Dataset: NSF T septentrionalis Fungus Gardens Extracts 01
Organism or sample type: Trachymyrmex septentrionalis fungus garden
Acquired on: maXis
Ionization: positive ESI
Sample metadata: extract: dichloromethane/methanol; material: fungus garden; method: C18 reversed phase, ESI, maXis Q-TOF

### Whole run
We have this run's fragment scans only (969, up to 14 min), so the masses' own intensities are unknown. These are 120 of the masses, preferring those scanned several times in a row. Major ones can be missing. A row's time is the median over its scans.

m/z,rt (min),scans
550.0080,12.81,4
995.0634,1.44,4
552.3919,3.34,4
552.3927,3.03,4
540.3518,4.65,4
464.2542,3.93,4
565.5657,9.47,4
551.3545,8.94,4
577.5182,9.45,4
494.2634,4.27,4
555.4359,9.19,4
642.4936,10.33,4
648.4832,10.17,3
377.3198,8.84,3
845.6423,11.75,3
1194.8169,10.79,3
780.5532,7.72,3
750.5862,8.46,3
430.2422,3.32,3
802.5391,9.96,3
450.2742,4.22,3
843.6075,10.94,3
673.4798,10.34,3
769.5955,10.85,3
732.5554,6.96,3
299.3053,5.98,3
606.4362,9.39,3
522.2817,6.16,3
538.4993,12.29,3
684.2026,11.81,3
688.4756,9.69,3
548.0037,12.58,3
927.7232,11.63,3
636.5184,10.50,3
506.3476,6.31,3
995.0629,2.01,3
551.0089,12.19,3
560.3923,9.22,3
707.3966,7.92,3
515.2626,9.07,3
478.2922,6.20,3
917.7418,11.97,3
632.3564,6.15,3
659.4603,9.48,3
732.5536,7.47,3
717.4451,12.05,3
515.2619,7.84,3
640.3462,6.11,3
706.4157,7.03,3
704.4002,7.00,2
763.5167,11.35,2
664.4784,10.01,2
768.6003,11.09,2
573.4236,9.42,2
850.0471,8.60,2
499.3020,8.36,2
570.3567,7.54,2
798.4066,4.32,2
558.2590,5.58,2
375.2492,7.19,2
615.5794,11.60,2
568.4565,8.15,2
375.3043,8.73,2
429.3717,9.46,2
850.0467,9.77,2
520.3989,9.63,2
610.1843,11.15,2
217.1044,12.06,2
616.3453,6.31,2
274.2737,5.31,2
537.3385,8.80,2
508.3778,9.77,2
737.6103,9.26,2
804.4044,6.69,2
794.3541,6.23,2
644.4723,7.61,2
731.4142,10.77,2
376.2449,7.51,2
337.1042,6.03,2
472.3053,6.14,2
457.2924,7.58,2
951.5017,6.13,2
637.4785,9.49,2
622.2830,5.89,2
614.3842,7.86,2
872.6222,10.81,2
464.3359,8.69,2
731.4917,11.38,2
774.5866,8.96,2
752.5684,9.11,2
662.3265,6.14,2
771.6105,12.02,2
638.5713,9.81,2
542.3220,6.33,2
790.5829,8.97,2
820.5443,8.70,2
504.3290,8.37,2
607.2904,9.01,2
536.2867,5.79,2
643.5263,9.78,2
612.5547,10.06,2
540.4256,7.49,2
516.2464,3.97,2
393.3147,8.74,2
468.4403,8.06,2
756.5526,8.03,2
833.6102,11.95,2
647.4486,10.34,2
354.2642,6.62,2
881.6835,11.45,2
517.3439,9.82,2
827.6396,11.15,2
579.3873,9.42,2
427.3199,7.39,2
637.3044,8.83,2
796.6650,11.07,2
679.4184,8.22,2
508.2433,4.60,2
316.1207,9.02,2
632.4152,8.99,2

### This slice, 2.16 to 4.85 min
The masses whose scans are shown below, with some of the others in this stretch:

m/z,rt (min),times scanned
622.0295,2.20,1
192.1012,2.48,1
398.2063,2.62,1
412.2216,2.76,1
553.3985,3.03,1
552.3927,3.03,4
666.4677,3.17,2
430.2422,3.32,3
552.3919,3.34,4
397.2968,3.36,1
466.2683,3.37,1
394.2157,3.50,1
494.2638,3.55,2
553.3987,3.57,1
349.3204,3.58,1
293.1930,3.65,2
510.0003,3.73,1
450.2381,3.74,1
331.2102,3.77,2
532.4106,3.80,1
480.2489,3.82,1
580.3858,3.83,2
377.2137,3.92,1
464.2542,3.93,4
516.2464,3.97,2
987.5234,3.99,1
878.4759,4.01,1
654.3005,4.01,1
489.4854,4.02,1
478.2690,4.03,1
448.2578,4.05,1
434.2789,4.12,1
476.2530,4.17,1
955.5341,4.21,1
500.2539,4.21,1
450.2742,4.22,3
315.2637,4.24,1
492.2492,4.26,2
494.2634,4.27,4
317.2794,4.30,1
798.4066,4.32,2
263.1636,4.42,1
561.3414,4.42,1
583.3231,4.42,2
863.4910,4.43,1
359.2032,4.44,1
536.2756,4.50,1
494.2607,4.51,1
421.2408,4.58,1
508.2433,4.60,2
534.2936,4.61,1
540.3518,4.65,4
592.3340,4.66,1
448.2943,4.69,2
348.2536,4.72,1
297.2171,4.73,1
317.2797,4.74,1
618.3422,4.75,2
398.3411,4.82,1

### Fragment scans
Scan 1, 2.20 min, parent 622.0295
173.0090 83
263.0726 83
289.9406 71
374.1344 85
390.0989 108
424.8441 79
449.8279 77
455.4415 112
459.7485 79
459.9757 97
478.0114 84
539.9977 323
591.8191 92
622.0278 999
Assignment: Precursor loses C6H10O5 to 459.9757.

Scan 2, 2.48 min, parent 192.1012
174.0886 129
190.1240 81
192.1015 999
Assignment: Best ion formula, uncertain: C11H14NO2+. A better scan would help confirm this.

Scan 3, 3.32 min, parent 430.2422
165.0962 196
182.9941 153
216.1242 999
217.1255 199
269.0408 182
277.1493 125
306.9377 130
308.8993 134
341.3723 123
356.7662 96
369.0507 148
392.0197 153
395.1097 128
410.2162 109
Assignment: Best ion formula, uncertain: C21H36NO8+. A better scan would help confirm this.

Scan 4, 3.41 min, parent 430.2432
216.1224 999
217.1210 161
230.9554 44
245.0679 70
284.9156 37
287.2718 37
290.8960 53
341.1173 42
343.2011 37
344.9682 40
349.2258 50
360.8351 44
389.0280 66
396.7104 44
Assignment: Tentatively COC(=O)CCC(=O)OCCN1C(C)(C)CC(OC(=O)CCC(=O)OC)CC1(C)C (C21H35NO8, [M+H]+). Estimated probability 0.63. Class: Carboxylic acids and derivatives. A better scan would help confirm this.
Annotated peaks:
- 216.1224 C10H18NO4+
Ranked candidates for C21H35NO8 [M+H]+:
- COC(=O)CCC(=O)OCCN1C(C)(C)CC(OC(=O)CCC(=O)OC)CC1(C)C (63%)
- other (37%)

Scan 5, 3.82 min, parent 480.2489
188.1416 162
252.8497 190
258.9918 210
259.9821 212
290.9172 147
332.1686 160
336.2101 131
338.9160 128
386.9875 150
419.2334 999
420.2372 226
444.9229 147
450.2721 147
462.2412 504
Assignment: Best ion formula, uncertain: C27H34N3O5+.

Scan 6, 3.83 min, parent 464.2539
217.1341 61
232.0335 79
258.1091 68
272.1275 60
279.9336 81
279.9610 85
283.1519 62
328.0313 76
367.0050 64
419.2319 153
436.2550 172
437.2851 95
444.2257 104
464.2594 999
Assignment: Precursor loses CH3NO to 419.2319.

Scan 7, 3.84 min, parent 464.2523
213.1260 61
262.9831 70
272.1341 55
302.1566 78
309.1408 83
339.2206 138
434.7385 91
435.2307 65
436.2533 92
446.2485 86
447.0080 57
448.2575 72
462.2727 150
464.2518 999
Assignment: Best ion formula, uncertain: C27H34N3O4+. A better scan would help confirm this.

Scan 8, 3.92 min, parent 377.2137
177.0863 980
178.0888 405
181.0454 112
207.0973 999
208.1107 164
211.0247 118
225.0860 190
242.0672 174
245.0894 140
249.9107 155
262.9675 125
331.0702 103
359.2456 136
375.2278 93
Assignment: Likely COCN(CO)c1nc(N(COC)COC)nc(N(COC)COC)n1 (C14H28N6O6, [M+H]+). A better scan would help confirm this. Estimated probability 0.77.
Annotated peaks:
- 177.0863 C6H13N2O4+
- 181.0454 C4H9N2O6+
- 207.0973 C7H15N2O5+
Ranked candidates for C14H28N6O6 [M+H]+:
- COCN(CO)c1nc(N(COC)COC)nc(N(COC)COC)n1 (77%)
- other (23%)

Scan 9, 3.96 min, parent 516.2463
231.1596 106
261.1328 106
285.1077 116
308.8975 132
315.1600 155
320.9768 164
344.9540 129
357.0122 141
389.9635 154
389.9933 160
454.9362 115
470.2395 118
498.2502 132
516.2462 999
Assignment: Ion formula C28H35N3NaO5+; adduct and structure open. This ion alone may not settle the call.

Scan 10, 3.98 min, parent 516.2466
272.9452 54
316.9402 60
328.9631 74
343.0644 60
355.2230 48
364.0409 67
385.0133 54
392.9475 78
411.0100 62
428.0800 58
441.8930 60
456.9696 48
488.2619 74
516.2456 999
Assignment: Best ion formula, uncertain: C28H35N3NaO5+. This ion alone may not settle the call.

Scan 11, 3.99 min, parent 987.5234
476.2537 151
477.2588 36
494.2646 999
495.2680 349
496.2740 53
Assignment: Tentatively Paraherquamide, CN1C(=O)C23CC4C1(CN2CCC3(C)O)CC1(C(O)=Nc2c1ccc1c2OC=CC(C)(C)O1)C4(C)C or a related isomer (C28H35N3O5, [2M+H]+). This ion alone may not settle the call. Estimated probability 0.52.
Annotated peaks:
- 476.2537 C28H34N3O4+
- 494.2646 C28H36N3O5+

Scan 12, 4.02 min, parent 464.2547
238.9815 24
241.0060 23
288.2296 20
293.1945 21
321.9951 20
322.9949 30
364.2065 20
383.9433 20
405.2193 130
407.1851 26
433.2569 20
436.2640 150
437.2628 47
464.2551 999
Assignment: Best ion formula, uncertain: C27H34N3O4+.

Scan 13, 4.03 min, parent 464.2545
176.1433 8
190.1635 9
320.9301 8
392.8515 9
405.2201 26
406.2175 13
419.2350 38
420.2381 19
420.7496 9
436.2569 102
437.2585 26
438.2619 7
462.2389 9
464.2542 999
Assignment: Best ion formula, uncertain: C27H34N3O4+. A better scan would help confirm this.

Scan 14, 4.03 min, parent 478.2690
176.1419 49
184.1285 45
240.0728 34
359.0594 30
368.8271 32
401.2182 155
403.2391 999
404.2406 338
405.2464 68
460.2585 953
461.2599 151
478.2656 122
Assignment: Likely formula C28H35N3O4 ([M+H]+, ion C28H36N3O4+). Estimated probability 0.92.
Annotated peaks:
- 403.2391 C26H31N2O2+
- 460.2585 C28H34N3O3+
- 478.2656 precursor

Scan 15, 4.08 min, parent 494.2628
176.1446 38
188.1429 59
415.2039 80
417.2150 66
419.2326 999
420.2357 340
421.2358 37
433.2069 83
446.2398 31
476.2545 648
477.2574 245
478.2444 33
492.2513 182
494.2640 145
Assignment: Likely Paraherquamide, CN1C(=O)C23CC4C1(CN2CCC3(C)O)CC1(C(O)=Nc2c1ccc1c2OC=CC(C)(C)O1)C4(C)C (C28H35N3O5, [M+H]+). Estimated probability 0.72. Class: Azaspirodecane derivatives.
Annotated peaks:
- 188.1429 C13H18N+
- 417.2150 C26H29N2O3+
- 419.2326 C26H31N2O3+
- 476.2545 C28H34N3O4+
- 494.2640 precursor
Ranked candidates for C28H35N3O5 [M+H]+:
- Paraherquamide, CN1C(=O)C23CC4C1(CN2CCC3(C)O)CC1(C(O)=Nc2c1ccc1c2OC=CC(C)(C)O1)C4(C)C (72%)
- CN1C(=O)C23CCCCN2C(O)C12CC1(C(=O)Nc4c1ccc1c4OC=CC(C)(C)O1)C(C)(C)C2C3 (6%)
- CN1C(=O)C23CCCC(O)N2CC12CC1(C(=O)Nc4c1ccc1c4OC=CC(C)(C)O1)C(C)(C)C2C3 (4%)
- other (18%)

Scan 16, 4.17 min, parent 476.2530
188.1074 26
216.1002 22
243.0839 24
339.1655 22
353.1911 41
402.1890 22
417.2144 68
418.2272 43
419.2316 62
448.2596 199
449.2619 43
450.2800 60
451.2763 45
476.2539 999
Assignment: Best ion formula, uncertain: C28H34N3O4+.

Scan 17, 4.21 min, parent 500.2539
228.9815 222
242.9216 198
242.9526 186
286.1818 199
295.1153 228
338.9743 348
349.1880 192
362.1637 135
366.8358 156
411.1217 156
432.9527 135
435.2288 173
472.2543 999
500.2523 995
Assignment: Best ion formula, uncertain: C30H34N3O4+.

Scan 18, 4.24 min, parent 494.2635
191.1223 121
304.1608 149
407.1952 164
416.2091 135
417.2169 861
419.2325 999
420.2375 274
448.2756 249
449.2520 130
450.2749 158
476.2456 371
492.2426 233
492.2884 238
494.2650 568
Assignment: Likely formula C28H35N3O5 ([M+H]+, ion C28H36N3O5+). Estimated probability 0.78.
Annotated peaks:
- 407.1952 C24H27N2O4+
- 416.2091 C26H28N2O3+•
- 417.2169 C26H29N2O3+
- 419.2325 C26H31N2O3+
- 450.2749 C27H36N3O3+
- 494.2650 precursor
Ranked candidates for C28H35N3O5 [M+H]+:
- Paraherquamide, CN1C(=O)C23CC4C1(CN2CCC3(C)O)CC1(C(O)=Nc2c1ccc1c2OC=CC(C)(C)O1)C4(C)C (21%)
- CN1C(=O)C23CC4C1(CN2CCC3(C)O)CC1(C(=O)Nc2cc3c(cc21)OC(C)(C)C=CO3)C4(C)C (3%)
- other (76%)

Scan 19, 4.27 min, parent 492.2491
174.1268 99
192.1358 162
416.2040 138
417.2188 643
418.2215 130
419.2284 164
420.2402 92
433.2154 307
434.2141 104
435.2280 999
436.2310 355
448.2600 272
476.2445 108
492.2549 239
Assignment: Precursor loses CO2 to 448.2600, C2H5NO2 to 417.2188.

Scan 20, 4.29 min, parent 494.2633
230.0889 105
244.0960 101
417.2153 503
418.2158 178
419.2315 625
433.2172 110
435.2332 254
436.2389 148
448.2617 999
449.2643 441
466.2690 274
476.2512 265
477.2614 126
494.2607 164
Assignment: Likely formula C28H35N3O5 ([M+H]+, ion C28H36N3O5+).

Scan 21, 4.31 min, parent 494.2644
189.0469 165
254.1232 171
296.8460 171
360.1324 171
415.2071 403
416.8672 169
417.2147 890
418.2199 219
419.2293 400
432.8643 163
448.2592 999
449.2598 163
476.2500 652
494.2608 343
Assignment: Likely formula C28H35N3O5 ([M+H]+, ion C28H36N3O5+).

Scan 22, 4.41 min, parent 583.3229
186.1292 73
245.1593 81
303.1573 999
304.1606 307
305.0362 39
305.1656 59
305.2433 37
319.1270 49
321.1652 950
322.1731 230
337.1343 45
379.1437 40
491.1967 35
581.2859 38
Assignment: Ion formula C32H48NaO8+; adduct and structure open. This ion alone may not settle the call.

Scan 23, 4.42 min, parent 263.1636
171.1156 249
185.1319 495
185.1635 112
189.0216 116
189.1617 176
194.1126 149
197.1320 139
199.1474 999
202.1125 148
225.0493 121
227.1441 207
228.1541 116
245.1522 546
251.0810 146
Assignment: Likely formula C16H22O3 ([M+H]+, ion C16H23O3+). Estimated probability 0.72.
Annotated peaks:
- 185.1319 C14H17+
- 197.1320 C15H17+
- 199.1474 C15H19+
- 245.1522 C16H21O2+

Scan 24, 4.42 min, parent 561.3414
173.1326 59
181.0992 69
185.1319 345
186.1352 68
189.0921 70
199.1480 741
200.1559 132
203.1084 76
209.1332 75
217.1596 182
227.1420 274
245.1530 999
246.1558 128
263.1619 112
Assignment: Ion formula C32H49O8+; adduct and structure open. Estimated probability 1.00.
Annotated peaks:
- 173.1326 C13H17+
- 185.1319 C14H17+
- 199.1480 C15H19+
- 200.1559 C15H20+•
- 209.1332 C16H17+
- 227.1420 C16H19O+
- 245.1530 C16H21O2+
Ranked candidates for C16H24O4 [2M+H]+:
- CC1CCCC=CC2CC(O)CC2C(O)C=CC(=O)O1 (13%)
- other (87%)

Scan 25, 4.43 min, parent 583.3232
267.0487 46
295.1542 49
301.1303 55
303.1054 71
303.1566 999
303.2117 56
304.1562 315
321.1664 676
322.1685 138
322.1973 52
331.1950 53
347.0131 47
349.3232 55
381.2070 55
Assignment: Ion formula C32H48NaO8+; adduct and structure open. Estimated probability 0.95.
Annotated peaks:
- 267.0487 C12H11O7+
- 295.1542 C16H23O5+
- 303.1054 C11H20NaO8+
- 303.1566 C16H24NaO4+
- 303.2117 C23H27+
- 321.1664 C16H26NaO5+
- 381.2070 C24H29O4+

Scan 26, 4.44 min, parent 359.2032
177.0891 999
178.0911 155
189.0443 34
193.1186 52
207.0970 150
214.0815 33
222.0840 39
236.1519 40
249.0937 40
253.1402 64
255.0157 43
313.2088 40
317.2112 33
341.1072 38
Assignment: Best ion formula, uncertain: C14H27N6O5+. This ion alone may not settle the call. Estimated probability 0.58.
Annotated peaks:
- 207.0970 C7H15N2O5+
- 253.1402 C10H17N6O2+

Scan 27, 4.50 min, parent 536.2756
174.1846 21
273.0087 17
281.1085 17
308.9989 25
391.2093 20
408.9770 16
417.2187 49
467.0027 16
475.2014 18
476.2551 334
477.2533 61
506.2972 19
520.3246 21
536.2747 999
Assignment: Precursor loses C2H4O2 to 476.2551.

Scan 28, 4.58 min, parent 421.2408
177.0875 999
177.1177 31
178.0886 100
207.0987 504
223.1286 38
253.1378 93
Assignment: Likely COCOCN(COC)c1nc(N(COC)COC)nc(N(COC)COC)n1 (C16H32N6O7, [M+H]+). Estimated probability 0.74.
Annotated peaks:
- 207.0987 C8H11N6O+
Ranked candidates for C16H32N6O7 [M+H]+:
- COCOCN(COC)c1nc(N(COC)COC)nc(N(COC)COC)n1 (74%)
- other (26%)

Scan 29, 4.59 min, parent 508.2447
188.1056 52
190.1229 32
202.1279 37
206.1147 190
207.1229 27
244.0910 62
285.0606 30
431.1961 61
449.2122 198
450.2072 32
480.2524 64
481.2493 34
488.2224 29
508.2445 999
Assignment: Best ion formula, uncertain: C28H34N3O6+. A better scan would help confirm this.

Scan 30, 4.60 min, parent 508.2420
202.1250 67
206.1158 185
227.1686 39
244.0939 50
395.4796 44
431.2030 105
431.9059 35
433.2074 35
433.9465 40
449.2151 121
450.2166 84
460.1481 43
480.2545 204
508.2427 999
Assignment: Best ion formula, uncertain: C28H34N3O6+. A better scan would help confirm this.

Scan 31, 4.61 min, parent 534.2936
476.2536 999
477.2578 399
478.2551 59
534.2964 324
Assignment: Best ion formula, uncertain: C31H40N3O5+. Estimated probability 0.50.
Annotated peaks:
- 476.2536 C28H34N3O4+
- 534.2964 precursor

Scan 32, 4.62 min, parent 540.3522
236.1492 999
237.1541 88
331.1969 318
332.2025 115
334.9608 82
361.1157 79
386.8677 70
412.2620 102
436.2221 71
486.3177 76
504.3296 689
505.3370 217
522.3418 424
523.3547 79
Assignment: Best ion formula, uncertain: C29H50NO8+. Estimated probability 0.81.
Annotated peaks:
- 236.1492 C10H22NO5+
- 412.2620 C26H36O4+•
- 504.3296 C29H46NO6+
- 505.3370 C29H47NO6+•
- 522.3418 C29H48NO7+
Ranked candidates for C29H49NO8 [M+H]+:
- CC(O)C1C(=O)C2(O)C(O)C3C(O)C4C(O)CCC(C(O)CN5CCCCC5)C4CC3(C)CC2(C)CC1O (13%)
- other (87%)

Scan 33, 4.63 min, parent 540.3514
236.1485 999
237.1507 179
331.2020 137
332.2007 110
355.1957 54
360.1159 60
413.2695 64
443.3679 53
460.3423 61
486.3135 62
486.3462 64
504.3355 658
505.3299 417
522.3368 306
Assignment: Best ion formula, uncertain: C29H50NO8+. A better scan would help confirm this.

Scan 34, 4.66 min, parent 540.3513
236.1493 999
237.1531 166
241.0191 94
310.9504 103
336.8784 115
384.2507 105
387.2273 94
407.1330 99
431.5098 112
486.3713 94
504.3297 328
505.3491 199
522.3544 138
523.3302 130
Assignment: Best ion formula, uncertain: C29H50NO8+. A better scan would help confirm this. Estimated probability 0.80.
Annotated peaks:
- 236.1493 C10H22NO5+
- 384.2507 C21H36O6+•
- 504.3297 C29H46NO6+

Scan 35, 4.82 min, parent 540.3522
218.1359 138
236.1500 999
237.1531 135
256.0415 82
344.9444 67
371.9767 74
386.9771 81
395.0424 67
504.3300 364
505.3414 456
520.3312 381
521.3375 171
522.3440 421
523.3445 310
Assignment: Best ion formula, uncertain: C29H50NO8+. Estimated probability 0.84.
Annotated peaks:
- 236.1500 C10H22NO5+
- 504.3300 C29H46NO6+
- 505.3414 C29H47NO6+•
- 522.3440 C29H48NO7+

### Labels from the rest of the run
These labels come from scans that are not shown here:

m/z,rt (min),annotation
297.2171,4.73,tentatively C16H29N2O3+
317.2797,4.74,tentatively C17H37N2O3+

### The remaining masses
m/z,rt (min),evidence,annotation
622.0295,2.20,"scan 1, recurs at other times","unknown (perhaps background, or a peak's tail)"
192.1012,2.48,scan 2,tentatively C11H14NO2+
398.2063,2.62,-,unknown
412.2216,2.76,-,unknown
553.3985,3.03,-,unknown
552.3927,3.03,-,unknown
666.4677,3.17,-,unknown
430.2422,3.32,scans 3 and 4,"tentatively COC(=O)CCC(=O)OCCN1C(C)(C)CC(OC(=O)CCC(=O)OC)CC1(C)C, C21H35NO8 [M+H]+, usually a lab contaminant"
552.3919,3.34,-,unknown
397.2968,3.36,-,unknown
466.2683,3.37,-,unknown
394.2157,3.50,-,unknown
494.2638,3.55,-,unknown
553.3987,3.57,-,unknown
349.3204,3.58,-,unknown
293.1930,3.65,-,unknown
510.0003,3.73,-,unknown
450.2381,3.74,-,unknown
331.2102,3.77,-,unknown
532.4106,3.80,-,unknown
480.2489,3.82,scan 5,tentatively C27H34N3O5+
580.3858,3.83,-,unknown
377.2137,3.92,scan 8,"likely COCN(CO)c1nc(N(COC)COC)nc(N(COC)COC)n1, C14H28N6O6 [M+H]+, usually a lab contaminant"
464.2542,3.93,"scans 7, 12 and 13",tentatively C27H34N3O4+
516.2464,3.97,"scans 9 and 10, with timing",probably [M+Na]+ of the molecule that gives 987.5234 (tentatively Paraherquamide or an isomer)
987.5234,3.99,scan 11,"tentatively Paraherquamide or an isomer, C28H35N3O5 [2M+H]+"
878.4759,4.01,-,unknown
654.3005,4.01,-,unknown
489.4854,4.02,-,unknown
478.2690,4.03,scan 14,probably C28H35N3O4 [M+H]+
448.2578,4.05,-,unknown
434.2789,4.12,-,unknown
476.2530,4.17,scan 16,tentatively C28H34N3O4+
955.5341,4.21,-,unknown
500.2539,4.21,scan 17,tentatively C30H34N3O4+
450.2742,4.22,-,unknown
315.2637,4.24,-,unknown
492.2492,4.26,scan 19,unknown
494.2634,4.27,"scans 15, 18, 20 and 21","likely Paraherquamide, C28H35N3O5 [M+H]+"
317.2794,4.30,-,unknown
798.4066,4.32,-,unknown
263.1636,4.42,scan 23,probably C16H22O3 [M+H]+
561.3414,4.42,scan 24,C32H49O8+
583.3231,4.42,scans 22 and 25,probably C32H48NaO8+
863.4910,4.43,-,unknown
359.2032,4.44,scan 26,tentatively C14H27N6O5+
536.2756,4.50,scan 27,unknown
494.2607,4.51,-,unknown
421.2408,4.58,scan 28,"likely COCOCN(COC)c1nc(N(COC)COC)nc(N(COC)COC)n1, C16H32N6O7 [M+H]+, usually a lab contaminant"
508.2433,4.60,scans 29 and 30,tentatively C28H34N3O6+
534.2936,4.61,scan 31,tentatively C31H40N3O5+
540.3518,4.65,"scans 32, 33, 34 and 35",tentatively C29H50NO8+
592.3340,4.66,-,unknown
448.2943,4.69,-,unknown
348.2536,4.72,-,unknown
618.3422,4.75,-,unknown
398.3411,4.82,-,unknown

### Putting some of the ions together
- At 3.99 min, 2 masses probably come from one molecule, tentatively Paraherquamide or an isomer (C28H35N3O5): 987.5234 [2M+H]+ and 516.2464 [M+Na]+.